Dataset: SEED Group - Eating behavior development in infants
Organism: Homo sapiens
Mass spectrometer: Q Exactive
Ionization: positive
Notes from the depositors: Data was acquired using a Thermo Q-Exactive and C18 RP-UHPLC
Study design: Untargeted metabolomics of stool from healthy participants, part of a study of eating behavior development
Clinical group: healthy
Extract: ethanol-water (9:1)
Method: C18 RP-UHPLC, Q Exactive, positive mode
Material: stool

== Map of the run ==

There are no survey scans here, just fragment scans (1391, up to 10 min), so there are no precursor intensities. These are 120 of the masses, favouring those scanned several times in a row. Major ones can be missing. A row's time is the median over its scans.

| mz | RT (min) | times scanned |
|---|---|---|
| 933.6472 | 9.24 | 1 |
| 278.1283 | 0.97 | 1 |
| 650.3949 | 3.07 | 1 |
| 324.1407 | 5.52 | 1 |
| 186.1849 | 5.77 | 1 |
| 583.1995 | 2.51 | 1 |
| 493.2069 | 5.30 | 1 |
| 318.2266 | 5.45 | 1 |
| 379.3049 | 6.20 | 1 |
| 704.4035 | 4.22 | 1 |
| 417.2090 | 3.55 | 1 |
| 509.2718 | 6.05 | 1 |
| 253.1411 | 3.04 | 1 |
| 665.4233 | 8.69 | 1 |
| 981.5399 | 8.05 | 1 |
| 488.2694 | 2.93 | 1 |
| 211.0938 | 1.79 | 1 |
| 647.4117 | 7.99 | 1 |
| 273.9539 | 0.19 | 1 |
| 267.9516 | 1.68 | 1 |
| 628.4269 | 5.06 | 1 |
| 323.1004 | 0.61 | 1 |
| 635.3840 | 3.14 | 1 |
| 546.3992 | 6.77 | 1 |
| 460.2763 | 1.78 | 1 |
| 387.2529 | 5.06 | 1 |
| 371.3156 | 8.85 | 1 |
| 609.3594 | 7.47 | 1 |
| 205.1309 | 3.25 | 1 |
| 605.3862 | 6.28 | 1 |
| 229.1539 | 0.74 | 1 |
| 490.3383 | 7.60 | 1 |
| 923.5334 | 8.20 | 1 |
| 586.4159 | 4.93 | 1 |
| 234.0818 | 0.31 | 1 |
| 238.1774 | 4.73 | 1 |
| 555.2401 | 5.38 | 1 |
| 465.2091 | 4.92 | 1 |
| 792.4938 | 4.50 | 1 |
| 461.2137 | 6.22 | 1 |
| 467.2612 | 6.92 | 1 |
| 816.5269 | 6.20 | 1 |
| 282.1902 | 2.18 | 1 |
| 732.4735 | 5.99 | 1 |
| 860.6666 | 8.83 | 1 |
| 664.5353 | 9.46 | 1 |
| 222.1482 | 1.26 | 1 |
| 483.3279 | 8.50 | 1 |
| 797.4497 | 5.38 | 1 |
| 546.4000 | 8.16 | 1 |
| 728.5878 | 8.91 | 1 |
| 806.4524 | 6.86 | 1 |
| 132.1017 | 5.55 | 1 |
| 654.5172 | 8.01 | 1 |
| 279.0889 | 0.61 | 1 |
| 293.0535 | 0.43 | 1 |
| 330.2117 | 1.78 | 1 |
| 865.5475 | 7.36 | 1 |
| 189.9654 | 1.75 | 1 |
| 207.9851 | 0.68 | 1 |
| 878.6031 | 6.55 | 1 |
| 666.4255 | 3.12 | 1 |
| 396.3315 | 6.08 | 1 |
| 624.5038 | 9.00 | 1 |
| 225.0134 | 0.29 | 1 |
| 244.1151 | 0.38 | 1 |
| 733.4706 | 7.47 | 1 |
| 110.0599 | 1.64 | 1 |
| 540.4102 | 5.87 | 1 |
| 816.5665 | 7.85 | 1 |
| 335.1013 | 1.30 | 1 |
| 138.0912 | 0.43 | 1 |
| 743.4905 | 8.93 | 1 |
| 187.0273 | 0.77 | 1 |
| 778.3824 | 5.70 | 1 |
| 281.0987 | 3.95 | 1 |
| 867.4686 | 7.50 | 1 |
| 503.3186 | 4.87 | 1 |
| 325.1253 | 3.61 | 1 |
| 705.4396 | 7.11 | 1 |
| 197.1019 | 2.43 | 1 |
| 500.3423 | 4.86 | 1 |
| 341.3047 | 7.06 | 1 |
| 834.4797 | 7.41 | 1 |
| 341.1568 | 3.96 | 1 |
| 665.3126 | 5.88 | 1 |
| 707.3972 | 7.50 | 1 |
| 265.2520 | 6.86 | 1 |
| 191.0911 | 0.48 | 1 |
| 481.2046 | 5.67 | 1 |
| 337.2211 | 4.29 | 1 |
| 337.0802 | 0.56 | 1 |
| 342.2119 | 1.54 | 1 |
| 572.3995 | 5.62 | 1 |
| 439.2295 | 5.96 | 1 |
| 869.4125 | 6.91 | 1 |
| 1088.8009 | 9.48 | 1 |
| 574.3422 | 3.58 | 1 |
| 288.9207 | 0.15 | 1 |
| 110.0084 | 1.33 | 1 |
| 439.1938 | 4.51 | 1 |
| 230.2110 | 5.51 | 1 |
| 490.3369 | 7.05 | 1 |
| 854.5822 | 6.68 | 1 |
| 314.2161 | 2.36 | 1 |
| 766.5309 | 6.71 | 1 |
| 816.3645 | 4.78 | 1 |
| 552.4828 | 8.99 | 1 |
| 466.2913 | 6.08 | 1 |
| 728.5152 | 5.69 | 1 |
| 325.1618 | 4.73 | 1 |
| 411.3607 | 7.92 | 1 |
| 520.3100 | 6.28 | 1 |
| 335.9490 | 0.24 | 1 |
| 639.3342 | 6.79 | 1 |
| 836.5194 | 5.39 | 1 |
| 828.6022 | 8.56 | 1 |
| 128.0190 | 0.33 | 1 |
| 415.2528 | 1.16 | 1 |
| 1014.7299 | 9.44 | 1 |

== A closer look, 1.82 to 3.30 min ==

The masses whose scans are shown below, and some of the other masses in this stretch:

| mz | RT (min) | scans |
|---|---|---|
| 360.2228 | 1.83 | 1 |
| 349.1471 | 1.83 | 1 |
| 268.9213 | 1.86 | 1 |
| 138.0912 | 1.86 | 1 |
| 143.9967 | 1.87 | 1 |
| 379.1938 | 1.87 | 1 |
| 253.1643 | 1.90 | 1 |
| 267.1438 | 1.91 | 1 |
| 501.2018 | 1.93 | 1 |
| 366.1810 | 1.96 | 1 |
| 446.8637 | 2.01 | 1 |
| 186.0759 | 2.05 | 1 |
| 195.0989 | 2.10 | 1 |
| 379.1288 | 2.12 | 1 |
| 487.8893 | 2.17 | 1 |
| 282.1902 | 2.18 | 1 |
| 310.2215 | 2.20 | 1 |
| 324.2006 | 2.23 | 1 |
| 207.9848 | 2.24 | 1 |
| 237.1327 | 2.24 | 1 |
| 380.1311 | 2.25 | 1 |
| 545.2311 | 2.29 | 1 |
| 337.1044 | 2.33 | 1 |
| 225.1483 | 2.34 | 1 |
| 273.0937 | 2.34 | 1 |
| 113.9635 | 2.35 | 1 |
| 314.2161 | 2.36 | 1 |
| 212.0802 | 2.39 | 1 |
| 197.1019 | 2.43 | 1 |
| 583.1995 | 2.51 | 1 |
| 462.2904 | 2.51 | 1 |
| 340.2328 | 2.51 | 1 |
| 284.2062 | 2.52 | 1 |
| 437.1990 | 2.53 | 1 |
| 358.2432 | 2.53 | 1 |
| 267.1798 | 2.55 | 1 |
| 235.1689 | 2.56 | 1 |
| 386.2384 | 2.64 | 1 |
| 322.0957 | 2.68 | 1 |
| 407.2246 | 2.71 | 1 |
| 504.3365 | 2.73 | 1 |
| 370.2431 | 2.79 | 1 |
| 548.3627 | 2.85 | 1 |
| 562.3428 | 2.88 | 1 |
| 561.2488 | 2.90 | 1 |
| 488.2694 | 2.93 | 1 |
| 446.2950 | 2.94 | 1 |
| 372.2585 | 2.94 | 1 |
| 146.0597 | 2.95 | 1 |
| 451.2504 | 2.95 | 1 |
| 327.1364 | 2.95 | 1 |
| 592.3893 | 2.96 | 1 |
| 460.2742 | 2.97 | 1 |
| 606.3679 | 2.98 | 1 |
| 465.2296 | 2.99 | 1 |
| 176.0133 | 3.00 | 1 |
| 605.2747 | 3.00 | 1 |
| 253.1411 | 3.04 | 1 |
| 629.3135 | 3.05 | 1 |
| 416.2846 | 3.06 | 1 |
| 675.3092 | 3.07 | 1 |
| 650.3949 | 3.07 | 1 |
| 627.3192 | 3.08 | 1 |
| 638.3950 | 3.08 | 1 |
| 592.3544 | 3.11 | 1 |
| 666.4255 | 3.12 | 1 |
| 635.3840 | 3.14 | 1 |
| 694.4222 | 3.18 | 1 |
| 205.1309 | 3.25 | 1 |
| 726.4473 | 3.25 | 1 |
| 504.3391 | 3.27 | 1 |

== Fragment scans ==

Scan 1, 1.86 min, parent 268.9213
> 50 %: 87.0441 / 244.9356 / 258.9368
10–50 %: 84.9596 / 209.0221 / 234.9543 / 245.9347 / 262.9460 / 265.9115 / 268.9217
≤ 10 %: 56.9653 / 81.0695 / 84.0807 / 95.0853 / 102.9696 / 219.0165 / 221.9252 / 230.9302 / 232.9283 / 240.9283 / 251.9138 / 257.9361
Reads as inorganic or metal-containing ion.

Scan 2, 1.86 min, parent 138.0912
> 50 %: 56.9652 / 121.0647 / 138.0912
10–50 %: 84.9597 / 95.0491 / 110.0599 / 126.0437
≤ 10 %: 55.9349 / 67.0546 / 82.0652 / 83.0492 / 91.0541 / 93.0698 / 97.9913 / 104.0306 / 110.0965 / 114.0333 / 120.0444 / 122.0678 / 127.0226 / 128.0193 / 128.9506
Likely formula C8H11NO ([M+H]+, ion C8H12NO+).
Structure candidates for C8H11NO [M+H]+, most likely first:
Tyramine, NCCc1ccc(O)cc1, p=0.05
4-(1-Aminoethyl)phenol, CC(N)c1ccc(O)cc1, p=0.05
4-Methoxybenzylamine, COc1ccc(CN)cc1, p=0.04
something else, p=0.86
Fragment ions:
67.0546 = C5H7+ loss of C3H5NO
82.0652 = C5H8N+ loss of C3H4O
83.0492 = C5H7O+ loss of C3H5N
91.0541 = C7H7+ loss of CH5NO
93.0698 = C7H9+ loss of CH3NO
95.0491 = C6H7O+ loss of C2H5N
110.0599 = C6H8NO+ loss of C2H4
110.0965 = C7H12N+ loss of CO
121.0647 = C8H9O+ loss of NH3
138.0912 = C8H12NO+ precursor

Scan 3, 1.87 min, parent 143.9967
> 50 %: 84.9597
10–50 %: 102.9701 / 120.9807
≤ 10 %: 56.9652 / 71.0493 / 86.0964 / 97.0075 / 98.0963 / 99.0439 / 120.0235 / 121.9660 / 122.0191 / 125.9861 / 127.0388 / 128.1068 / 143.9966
Reads as inorganic or metal-containing ion.

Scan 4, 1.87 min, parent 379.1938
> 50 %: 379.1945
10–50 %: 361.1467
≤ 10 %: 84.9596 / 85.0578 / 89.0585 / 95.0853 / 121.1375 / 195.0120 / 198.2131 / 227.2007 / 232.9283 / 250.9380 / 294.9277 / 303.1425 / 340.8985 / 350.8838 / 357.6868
Tentative composition C15H32NaO9+. Another ion of the same compound would help confirm this.

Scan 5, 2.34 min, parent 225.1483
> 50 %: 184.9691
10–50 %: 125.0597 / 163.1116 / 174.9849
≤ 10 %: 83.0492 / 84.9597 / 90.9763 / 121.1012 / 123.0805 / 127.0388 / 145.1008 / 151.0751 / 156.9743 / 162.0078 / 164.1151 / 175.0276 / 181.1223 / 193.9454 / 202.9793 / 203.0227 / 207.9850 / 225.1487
Tentative composition C13H21O3+. Some main peaks are unassigned, so the spectrum may be mixed.

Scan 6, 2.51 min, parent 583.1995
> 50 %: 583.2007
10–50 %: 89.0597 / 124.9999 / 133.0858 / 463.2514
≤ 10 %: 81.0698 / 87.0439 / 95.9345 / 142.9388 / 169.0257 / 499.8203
Tentative composition C23H36KN4O11+. Another ion of the same compound would help confirm this.
Fragment ions:
81.0698 = C6H9+
87.0439 = C4H7O2+
89.0597 = C4H9O2+
124.9999 = C4H6KO2+
169.0257 = C6H10KO3+
583.2007 = C23H36KN4O11+ precursor

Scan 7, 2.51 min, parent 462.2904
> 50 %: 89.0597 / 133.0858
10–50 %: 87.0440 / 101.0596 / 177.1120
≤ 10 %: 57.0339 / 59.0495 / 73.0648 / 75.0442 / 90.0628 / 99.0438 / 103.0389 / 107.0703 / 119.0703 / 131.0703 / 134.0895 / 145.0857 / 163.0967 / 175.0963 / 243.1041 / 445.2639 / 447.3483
Likely formula C19H40O11 ([M+NH4]+, ion C19H44NO11+).
Structure candidates for C19H40O11 [M+NH4]+, most likely first:
OCCOCCOCCOCCOCCOCCOCCOCCOCC(O)CO (in silico), p=0.08
OCCOCCOCCOCCOCCOCCOCCOCCOCCOCO, p=0.03
something else, p=0.89
Fragment ions:
57.0339 = C3H5O+
75.0442 = C3H7O2+
87.0440 = C4H7O2+
89.0597 = C4H9O2+
101.0596 = C5H9O2+
103.0389 = C4H7O3+
119.0703 = C5H11O3+
131.0703 = C6H11O3+
163.0967 = C7H15O4+
177.1120 = C8H17O4+
445.2639 = C19H41O11+ loss of NH3

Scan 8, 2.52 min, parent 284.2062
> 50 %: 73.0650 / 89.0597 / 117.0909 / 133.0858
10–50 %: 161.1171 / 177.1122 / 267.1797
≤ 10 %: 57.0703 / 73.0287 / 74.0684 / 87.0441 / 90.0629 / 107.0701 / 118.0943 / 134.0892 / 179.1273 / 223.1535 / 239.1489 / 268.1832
[M+NH4]+ of C12H26O6; best candidate, uncertain: 3,6,9,12,15-Pentaoxaheptadecan-1-ol, CCOCCOCCOCCOCCOCCO.
Structure candidates for C12H26O6 [M+NH4]+, most likely first:
3,6,9,12,15-Pentaoxaheptadecan-1-ol, CCOCCOCCOCCOCCOCCO, p=0.62
something else, p=0.38
Fragment ions:
73.0650 = C4H9O+
89.0597 = C4H9O2+
117.0909 = C6H13O2+
239.1489 = C10H23O6+ loss of C2H7N
267.1797 = C12H27O6+ loss of NH3

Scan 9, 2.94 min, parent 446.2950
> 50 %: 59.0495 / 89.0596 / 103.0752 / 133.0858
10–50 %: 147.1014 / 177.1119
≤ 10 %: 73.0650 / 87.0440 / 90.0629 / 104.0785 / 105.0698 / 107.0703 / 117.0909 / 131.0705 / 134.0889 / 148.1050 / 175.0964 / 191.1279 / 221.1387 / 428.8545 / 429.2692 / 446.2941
[M+NH4]+ of C19H40O10, probably nonaethylene glycol monomethyl ether, COCCOCCOCCOCCOCCOCCOCCOCCOCCO.
Structure candidates for C19H40O10 [M+NH4]+, most likely first:
nonaethylene glycol monomethyl ether, COCCOCCOCCOCCOCCOCCOCCOCCOCCO, p=0.74
something else, p=0.26
Fragment ions:
59.0495 = C3H7O+
87.0440 = C4H7O2+
89.0596 = C4H9O2+
103.0752 = C5H11O2+ from *CCOCCOC
147.1014 = C7H15O3+ from *CCOCCOCCOC
177.1119 = C8H17O4+
429.2692 = C19H41O10+ loss of NH3
446.2941 = C19H44NO10+ precursor

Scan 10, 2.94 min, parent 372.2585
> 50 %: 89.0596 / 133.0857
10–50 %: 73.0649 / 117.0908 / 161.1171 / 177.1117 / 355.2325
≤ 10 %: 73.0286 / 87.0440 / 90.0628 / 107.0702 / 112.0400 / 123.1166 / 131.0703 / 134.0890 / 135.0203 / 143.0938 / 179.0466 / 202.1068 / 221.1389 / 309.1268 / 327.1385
[M+NH4]+ of C16H34O8, probably CCOCCOCCOCCOCCOCCOCCOCCO.
Structure candidates for C16H34O8 [M+NH4]+, most likely first:
CCOCCOCCOCCOCCOCCOCCOCCO, p=0.73
something else, p=0.27
Fragment ions:
73.0649 = C4H9O+ from *CCOCC
87.0440 = C4H7O2+
89.0596 = C4H9O2+
117.0908 = C6H13O2+ from *CCOCCOCC
161.1171 = C8H17O3+ from *CCOCCOCCOCC
177.1117 = C8H17O4+
355.2325 = C16H35O8+ loss of NH3

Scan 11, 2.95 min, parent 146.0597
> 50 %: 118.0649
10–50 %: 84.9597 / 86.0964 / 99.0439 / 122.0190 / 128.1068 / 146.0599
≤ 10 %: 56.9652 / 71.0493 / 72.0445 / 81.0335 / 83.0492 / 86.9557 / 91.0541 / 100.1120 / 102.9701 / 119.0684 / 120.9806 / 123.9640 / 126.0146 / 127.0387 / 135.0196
Ion formula C9H8NO+; adduct and structure open. A better scan would help confirm this.
Fragment ions:
91.0541 = C7H7+ loss of C2HNO
118.0649 = C8H8N+ loss of CO
146.0599 = C9H8NO+ precursor

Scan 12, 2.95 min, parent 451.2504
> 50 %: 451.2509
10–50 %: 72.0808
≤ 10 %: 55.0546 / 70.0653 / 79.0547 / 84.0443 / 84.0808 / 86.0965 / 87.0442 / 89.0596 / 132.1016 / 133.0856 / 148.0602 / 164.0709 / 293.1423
Appears at about the same time as scan 9, and together they fit one molecule, C19H40O10, as [M+NH4]+ there and [M+Na]+ here. Without that clue: By mass alone: 89.0596 C4H9O2+, 87.0442 C4H7O2+, 86.0965 C5H12N+, 84.0808 C5H10N+, 84.0443 C4H6NO+, 79.0547 C6H7+, 72.0808 C4H10N+, 70.0653 C4H8N+, 55.0546 C4H7+. Possible markers: 89.0596 (polyethylene glycol unit), 86.0965 (leucine or isoleucine immonium), 84.0808 (lysine or pipecolate immonium).

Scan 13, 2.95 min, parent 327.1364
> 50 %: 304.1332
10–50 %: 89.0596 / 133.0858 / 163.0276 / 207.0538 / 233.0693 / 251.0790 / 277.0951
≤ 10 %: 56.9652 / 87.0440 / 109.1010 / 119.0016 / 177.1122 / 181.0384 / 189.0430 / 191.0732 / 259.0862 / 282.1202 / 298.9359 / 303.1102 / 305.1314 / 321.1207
Reads as metal adduct ion.

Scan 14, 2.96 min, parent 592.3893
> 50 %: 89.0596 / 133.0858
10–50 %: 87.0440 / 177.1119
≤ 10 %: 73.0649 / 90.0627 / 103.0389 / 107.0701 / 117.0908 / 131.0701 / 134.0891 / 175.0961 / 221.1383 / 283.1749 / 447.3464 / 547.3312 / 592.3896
Likely formula C26H54O13 ([M+NH4]+, ion C26H58NO13+). Class: Organooxygen compounds.
Structure candidates for C26H54O13 [M+NH4]+, most likely first:
CCOCCOCCOCCOCCOCCOCCOCCOCCOCCOCCOCCOCCO, p=0.43
OCCOCCOCCOCCOCCOCCCCOCCOCCOCCOCCOCCOCCO, p=0.05
something else, p=0.52
Fragment ions:
87.0440 = C4H7O2+
89.0596 = C4H9O2+
103.0389 = C4H7O3+
131.0701 = C6H11O3+
177.1119 = C8H17O4+
592.3896 = C26H58NO13+ precursor

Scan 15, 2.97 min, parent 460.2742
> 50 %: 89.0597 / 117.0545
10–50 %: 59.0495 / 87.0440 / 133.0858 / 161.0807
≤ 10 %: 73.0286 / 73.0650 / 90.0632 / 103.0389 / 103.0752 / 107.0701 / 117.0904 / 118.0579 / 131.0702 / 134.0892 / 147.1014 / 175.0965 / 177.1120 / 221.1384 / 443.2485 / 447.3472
[M+NH4]+ of C19H38O11, probably COC(=O)COCCOCCOCCOCCOCCOCCOCCOCCO. Class: Carboxylic acids and derivatives.
Structure candidates for C19H38O11 [M+NH4]+, most likely first:
COC(=O)COCCOCCOCCOCCOCCOCCOCCOCCO, p=0.73
O=C(O)CCOCCOCCOCCOCCOCCOCCOCCOCCO, p=0.05
something else, p=0.22
Fragment ions:
59.0495 = C3H7O+
87.0440 = C4H7O2+
89.0597 = C4H9O2+ from *CCOCCO
103.0389 = C4H7O3+
103.0752 = C5H11O2+
117.0545 = C5H9O3+
131.0702 = C6H11O3+
161.0807 = C7H13O4+
177.1120 = C8H17O4+ from *CCOCCOCCOCCO

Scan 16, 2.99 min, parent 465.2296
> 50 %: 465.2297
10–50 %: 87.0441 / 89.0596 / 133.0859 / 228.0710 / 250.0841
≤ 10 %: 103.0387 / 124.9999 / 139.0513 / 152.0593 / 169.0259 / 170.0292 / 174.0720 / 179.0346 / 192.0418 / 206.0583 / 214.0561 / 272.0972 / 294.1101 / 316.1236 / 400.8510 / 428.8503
Appears at about the same time as scan 15, and the two masses fit one molecule, C19H38O11, as [M+NH4]+ there and [M+Na]+ here. The ion is then C19H38NaO11+.
Fragment ions:
87.0441 = C4H7O2+
89.0596 = C4H9O2+
103.0387 = C4H7O3+
179.0346 = C9H7O4+
192.0418 = C10H8O4+•
206.0583 = C11H10O4+•
250.0841 = C13H14O5+•
465.2297 = C19H38NaO11+ precursor

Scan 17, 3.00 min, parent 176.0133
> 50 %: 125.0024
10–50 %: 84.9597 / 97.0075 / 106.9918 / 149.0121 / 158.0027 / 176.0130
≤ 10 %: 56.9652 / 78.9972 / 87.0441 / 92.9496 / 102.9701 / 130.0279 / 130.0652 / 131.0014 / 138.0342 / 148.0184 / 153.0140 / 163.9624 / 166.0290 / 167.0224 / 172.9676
Probably not a sample metabolite as such: calcium adduct ion, CaC6H6N3O+.

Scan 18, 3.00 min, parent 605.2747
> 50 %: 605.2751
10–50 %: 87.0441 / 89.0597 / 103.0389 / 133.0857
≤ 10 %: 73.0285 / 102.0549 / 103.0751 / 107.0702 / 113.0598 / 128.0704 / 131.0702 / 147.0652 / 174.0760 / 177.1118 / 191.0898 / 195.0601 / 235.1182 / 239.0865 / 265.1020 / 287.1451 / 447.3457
Tentative formulas, best first: C23H45N2O16+, score 0.20. By mass alone: 103.0389 C4H7O3+, 102.0549 C4H8NO2+, 89.0597 C4H9O2+, 87.0441 C4H7O2+. Possible markers: 89.0597 (polyethylene glycol unit).

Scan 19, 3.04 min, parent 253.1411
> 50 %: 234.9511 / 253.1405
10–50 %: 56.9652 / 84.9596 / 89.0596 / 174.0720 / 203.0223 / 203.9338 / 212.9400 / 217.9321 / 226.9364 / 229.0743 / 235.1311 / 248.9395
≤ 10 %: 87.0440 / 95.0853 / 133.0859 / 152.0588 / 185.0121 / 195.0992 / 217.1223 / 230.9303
Mass differences fit H2O to 235.1311. By mass alone: 95.0853 C7H11+, 89.0596 C4H9O2+, 87.0440 C4H7O2+. Possible markers: 89.0596 (polyethylene glycol unit).

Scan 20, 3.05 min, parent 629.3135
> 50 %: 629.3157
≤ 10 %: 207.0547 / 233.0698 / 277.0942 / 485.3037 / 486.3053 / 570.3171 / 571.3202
Tentative composition C26H52NaO15+. The selected precursor is its M+2 isotope peak.

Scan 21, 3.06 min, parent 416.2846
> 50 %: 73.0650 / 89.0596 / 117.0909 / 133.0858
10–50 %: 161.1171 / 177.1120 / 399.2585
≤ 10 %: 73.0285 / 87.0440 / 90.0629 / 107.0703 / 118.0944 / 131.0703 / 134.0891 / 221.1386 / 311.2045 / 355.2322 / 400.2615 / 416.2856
[M+NH4]+ of C18H38O9, probably 3,6,9,12,15,18,21,24-octaoxahexacosan-1-ol, CCOCCOCCOCCOCCOCCOCCOCCOCCO.
Structure candidates for C18H38O9 [M+NH4]+, most likely first:
3,6,9,12,15,18,21,24-octaoxahexacosan-1-ol, CCOCCOCCOCCOCCOCCOCCOCCOCCO, p=0.74
something else, p=0.26
Fragment ions:
73.0650 = C4H9O+ from *CCOCC
87.0440 = C4H7O2+
89.0596 = C4H9O2+
117.0909 = C6H13O2+ from *CCOCCOCC
161.1171 = C8H17O3+ from *CCOCCOCCOCC
177.1120 = C8H17O4+
399.2585 = C18H39O9+ loss of NH3
416.2856 = C18H42NO9+ precursor

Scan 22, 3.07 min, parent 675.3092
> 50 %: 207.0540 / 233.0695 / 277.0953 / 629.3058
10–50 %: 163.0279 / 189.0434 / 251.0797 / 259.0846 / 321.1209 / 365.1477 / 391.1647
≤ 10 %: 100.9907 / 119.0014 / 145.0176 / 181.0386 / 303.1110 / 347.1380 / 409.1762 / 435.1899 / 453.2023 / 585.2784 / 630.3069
Tentative formulas, best first: C34H47N2O12+, score 0.31. Mass differences fit CH2O2 to 629.3058.

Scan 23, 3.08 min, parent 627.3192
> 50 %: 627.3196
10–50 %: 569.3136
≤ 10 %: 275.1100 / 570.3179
Tentative composition C26H52NaO15+. A better scan would help confirm this.

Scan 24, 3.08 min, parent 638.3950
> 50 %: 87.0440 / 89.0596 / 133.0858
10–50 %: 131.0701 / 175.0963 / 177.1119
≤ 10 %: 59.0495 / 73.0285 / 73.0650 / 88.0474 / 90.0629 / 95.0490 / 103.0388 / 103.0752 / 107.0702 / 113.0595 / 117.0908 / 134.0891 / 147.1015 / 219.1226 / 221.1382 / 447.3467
Likely formula C27H56O15 ([M+NH4]+, ion C27H60NO15+).
Fragment ions:
59.0495 = C3H7O+
87.0440 = C4H7O2+
89.0596 = C4H9O2+
103.0388 = C4H7O3+
103.0752 = C5H11O2+
113.0595 = C6H9O2+
131.0701 = C6H11O3+
175.0963 = C8H15O4+
177.1119 = C8H17O4+

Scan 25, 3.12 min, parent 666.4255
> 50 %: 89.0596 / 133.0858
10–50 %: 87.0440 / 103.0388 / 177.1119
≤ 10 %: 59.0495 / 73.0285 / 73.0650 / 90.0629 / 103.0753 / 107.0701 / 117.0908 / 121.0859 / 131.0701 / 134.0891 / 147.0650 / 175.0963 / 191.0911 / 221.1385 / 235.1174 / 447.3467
Likely formula C29H60O15 ([M+NH4]+, ion C29H64NO15+).
Structure candidates for C29H60O15 [M+NH4]+, most likely first:
COCCOCCOCCOCCOCCOCCOCCOCCOCCOCCOCCOCCOCCOCCO, p=0.16
OCCOCCOCCOCCOCCOCCOCCCOCCOCCOCCOCCOCCOCCOCCO (in silico), p=0.06
something else, p=0.78
Fragment ions:
87.0440 = C4H7O2+
89.0596 = C4H9O2+
103.0388 = C4H7O3+
131.0701 = C6H11O3+
147.0650 = C6H11O4+
177.1119 = C8H17O4+
191.0911 = C8H15O5+

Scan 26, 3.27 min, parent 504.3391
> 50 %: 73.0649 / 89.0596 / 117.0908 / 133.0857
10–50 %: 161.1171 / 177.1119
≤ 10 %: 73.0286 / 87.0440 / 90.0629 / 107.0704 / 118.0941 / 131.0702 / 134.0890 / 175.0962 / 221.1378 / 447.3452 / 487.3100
[M+NH4]+ of C22H46O11; best candidate, uncertain: CCOCCOCCOCCOCCOCCOCCOCCOCCOCCOCCO.
Structure candidates for C22H46O11 [M+NH4]+, most likely first:
CCOCCOCCOCCOCCOCCOCCOCCOCCOCCOCCO, p=0.62
something else, p=0.38
Fragment ions:
73.0649 = C4H9O+
87.0440 = C4H7O2+
89.0596 = C4H9O2+
117.0908 = C6H13O2+
161.1171 = C8H17O3+
177.1119 = C8H17O4+

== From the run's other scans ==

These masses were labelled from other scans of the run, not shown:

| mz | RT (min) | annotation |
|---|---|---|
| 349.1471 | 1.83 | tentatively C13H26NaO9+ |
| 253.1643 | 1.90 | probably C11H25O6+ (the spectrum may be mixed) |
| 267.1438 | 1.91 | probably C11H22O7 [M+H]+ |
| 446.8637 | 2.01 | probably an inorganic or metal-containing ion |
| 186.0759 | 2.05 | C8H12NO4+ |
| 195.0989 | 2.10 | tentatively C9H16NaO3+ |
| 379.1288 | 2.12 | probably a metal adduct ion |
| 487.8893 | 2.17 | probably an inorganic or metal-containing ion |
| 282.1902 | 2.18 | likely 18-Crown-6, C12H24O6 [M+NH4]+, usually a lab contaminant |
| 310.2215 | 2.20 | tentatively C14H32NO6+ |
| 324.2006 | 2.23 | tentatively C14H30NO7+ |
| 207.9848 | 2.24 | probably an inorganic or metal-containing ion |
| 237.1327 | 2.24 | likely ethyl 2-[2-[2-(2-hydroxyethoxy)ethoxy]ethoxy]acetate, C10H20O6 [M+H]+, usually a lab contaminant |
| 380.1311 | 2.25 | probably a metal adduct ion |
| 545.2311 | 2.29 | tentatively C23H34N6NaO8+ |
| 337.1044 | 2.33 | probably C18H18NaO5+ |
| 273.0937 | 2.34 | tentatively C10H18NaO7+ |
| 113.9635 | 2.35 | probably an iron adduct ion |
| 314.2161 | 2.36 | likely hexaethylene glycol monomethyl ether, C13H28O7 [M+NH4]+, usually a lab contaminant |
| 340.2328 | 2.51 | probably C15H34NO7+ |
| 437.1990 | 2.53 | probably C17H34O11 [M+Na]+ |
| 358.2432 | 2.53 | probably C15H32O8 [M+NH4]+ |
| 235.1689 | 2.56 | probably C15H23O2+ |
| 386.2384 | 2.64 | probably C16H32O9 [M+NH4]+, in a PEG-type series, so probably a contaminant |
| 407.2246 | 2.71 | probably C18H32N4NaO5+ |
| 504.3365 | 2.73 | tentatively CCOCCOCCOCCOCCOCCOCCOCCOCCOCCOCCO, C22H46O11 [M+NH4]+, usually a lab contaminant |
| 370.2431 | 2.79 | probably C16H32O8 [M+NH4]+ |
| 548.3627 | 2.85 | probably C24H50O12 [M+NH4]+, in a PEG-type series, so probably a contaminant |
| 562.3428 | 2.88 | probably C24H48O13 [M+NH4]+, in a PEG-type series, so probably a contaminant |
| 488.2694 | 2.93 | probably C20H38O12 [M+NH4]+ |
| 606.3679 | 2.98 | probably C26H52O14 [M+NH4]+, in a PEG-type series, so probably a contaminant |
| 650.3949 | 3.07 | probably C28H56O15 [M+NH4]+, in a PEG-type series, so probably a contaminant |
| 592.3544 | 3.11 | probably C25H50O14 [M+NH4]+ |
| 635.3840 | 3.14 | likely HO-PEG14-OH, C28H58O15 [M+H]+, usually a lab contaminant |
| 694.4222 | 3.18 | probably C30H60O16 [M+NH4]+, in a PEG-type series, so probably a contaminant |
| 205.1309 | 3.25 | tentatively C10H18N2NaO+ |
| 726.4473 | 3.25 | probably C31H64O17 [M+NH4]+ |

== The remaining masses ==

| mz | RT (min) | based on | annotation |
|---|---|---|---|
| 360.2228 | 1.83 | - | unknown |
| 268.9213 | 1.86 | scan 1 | probably an inorganic or metal-containing ion |
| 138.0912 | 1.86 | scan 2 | probably C8H11NO [M+H]+ |
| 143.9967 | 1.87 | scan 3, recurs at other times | probably an inorganic or metal-containing ion (perhaps background, or a peak's tail) |
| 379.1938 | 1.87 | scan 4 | tentatively C15H32NaO9+ |
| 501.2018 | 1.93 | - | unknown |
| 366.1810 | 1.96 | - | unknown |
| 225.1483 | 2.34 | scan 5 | tentatively C13H21O3+ (the spectrum may be mixed) |
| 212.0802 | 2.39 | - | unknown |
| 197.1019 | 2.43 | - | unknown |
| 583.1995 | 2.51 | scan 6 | tentatively C23H36KN4O11+ |
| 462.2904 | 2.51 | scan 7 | probably C19H40O11 [M+NH4]+ |
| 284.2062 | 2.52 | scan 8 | tentatively 3,6,9,12,15-Pentaoxaheptadecan-1-ol, C12H26O6 [M+NH4]+, usually a lab contaminant |
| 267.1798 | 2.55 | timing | probably [M+H]+ of the molecule that gives 284.2062 (tentatively 3,6,9,12,15-Pentaoxaheptadecan-1-ol), usually a lab contaminant |
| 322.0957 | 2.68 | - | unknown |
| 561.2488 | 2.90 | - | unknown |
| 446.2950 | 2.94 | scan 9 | likely nonaethylene glycol monomethyl ether, C19H40O10 [M+NH4]+, usually a lab contaminant |
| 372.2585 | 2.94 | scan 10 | likely CCOCCOCCOCCOCCOCCOCCOCCO, C16H34O8 [M+NH4]+, usually a lab contaminant |
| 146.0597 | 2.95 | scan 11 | probably C9H8NO+ |
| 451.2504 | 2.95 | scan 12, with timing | probably [M+Na]+ of the molecule that gives 446.2950 (likely nonaethylene glycol monomethyl ether), usually a lab contaminant |
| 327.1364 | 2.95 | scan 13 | probably a metal adduct ion |
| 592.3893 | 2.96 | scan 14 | probably C26H54O13 [M+NH4]+, in a PEG-type series, so probably a contaminant |
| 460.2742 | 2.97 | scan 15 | likely COC(=O)COCCOCCOCCOCCOCCOCCOCCOCCO, C19H38O11 [M+NH4]+, usually a lab contaminant |
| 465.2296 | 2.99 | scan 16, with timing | probably [M+Na]+ of the molecule that gives 460.2742 (likely COC(=O)COCCOCCOCCOCCOCCOCCOCCOCCO), usually a lab contaminant |
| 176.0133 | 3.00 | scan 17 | probably a calcium adduct ion |
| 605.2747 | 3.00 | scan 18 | unknown |
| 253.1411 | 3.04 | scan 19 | unknown |
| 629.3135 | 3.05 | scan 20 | perhaps an isotope peak of C26H52NaO15+ |
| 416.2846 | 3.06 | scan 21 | likely 3,6,9,12,15,18,21,24-octaoxahexacosan-1-ol, C18H38O9 [M+NH4]+, usually a lab contaminant |
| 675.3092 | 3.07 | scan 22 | unknown |
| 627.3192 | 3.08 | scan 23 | tentatively C26H52NaO15+ |
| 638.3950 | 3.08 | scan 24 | probably C27H56O15 [M+NH4]+ |
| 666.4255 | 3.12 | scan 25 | probably C29H60O15 [M+NH4]+ |
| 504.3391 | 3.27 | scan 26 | tentatively CCOCCOCCOCCOCCOCCOCCOCCOCCOCCOCCO, C22H46O11 [M+NH4]+, usually a lab contaminant |

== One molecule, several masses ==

- At 2.52 min, 2 masses probably come from one molecule, tentatively 3,6,9,12,15-Pentaoxaheptadecan-1-ol (C12H26O6), usually a lab contaminant: 284.2062 [M+NH4]+ and 267.1798 [M+H]+.
- At 2.94 min, 2 masses probably come from one molecule, likely nonaethylene glycol monomethyl ether (C19H40O10), usually a lab contaminant: 446.2950 [M+NH4]+ and 451.2504 [M+Na]+.
- At 2.97 min, 2 masses probably come from one molecule, likely COC(=O)COCCOCCOCCOCCOCCOCCOCCOCCO (C19H38O11), usually a lab contaminant: 460.2742 [M+NH4]+ and 465.2296 [M+Na]+.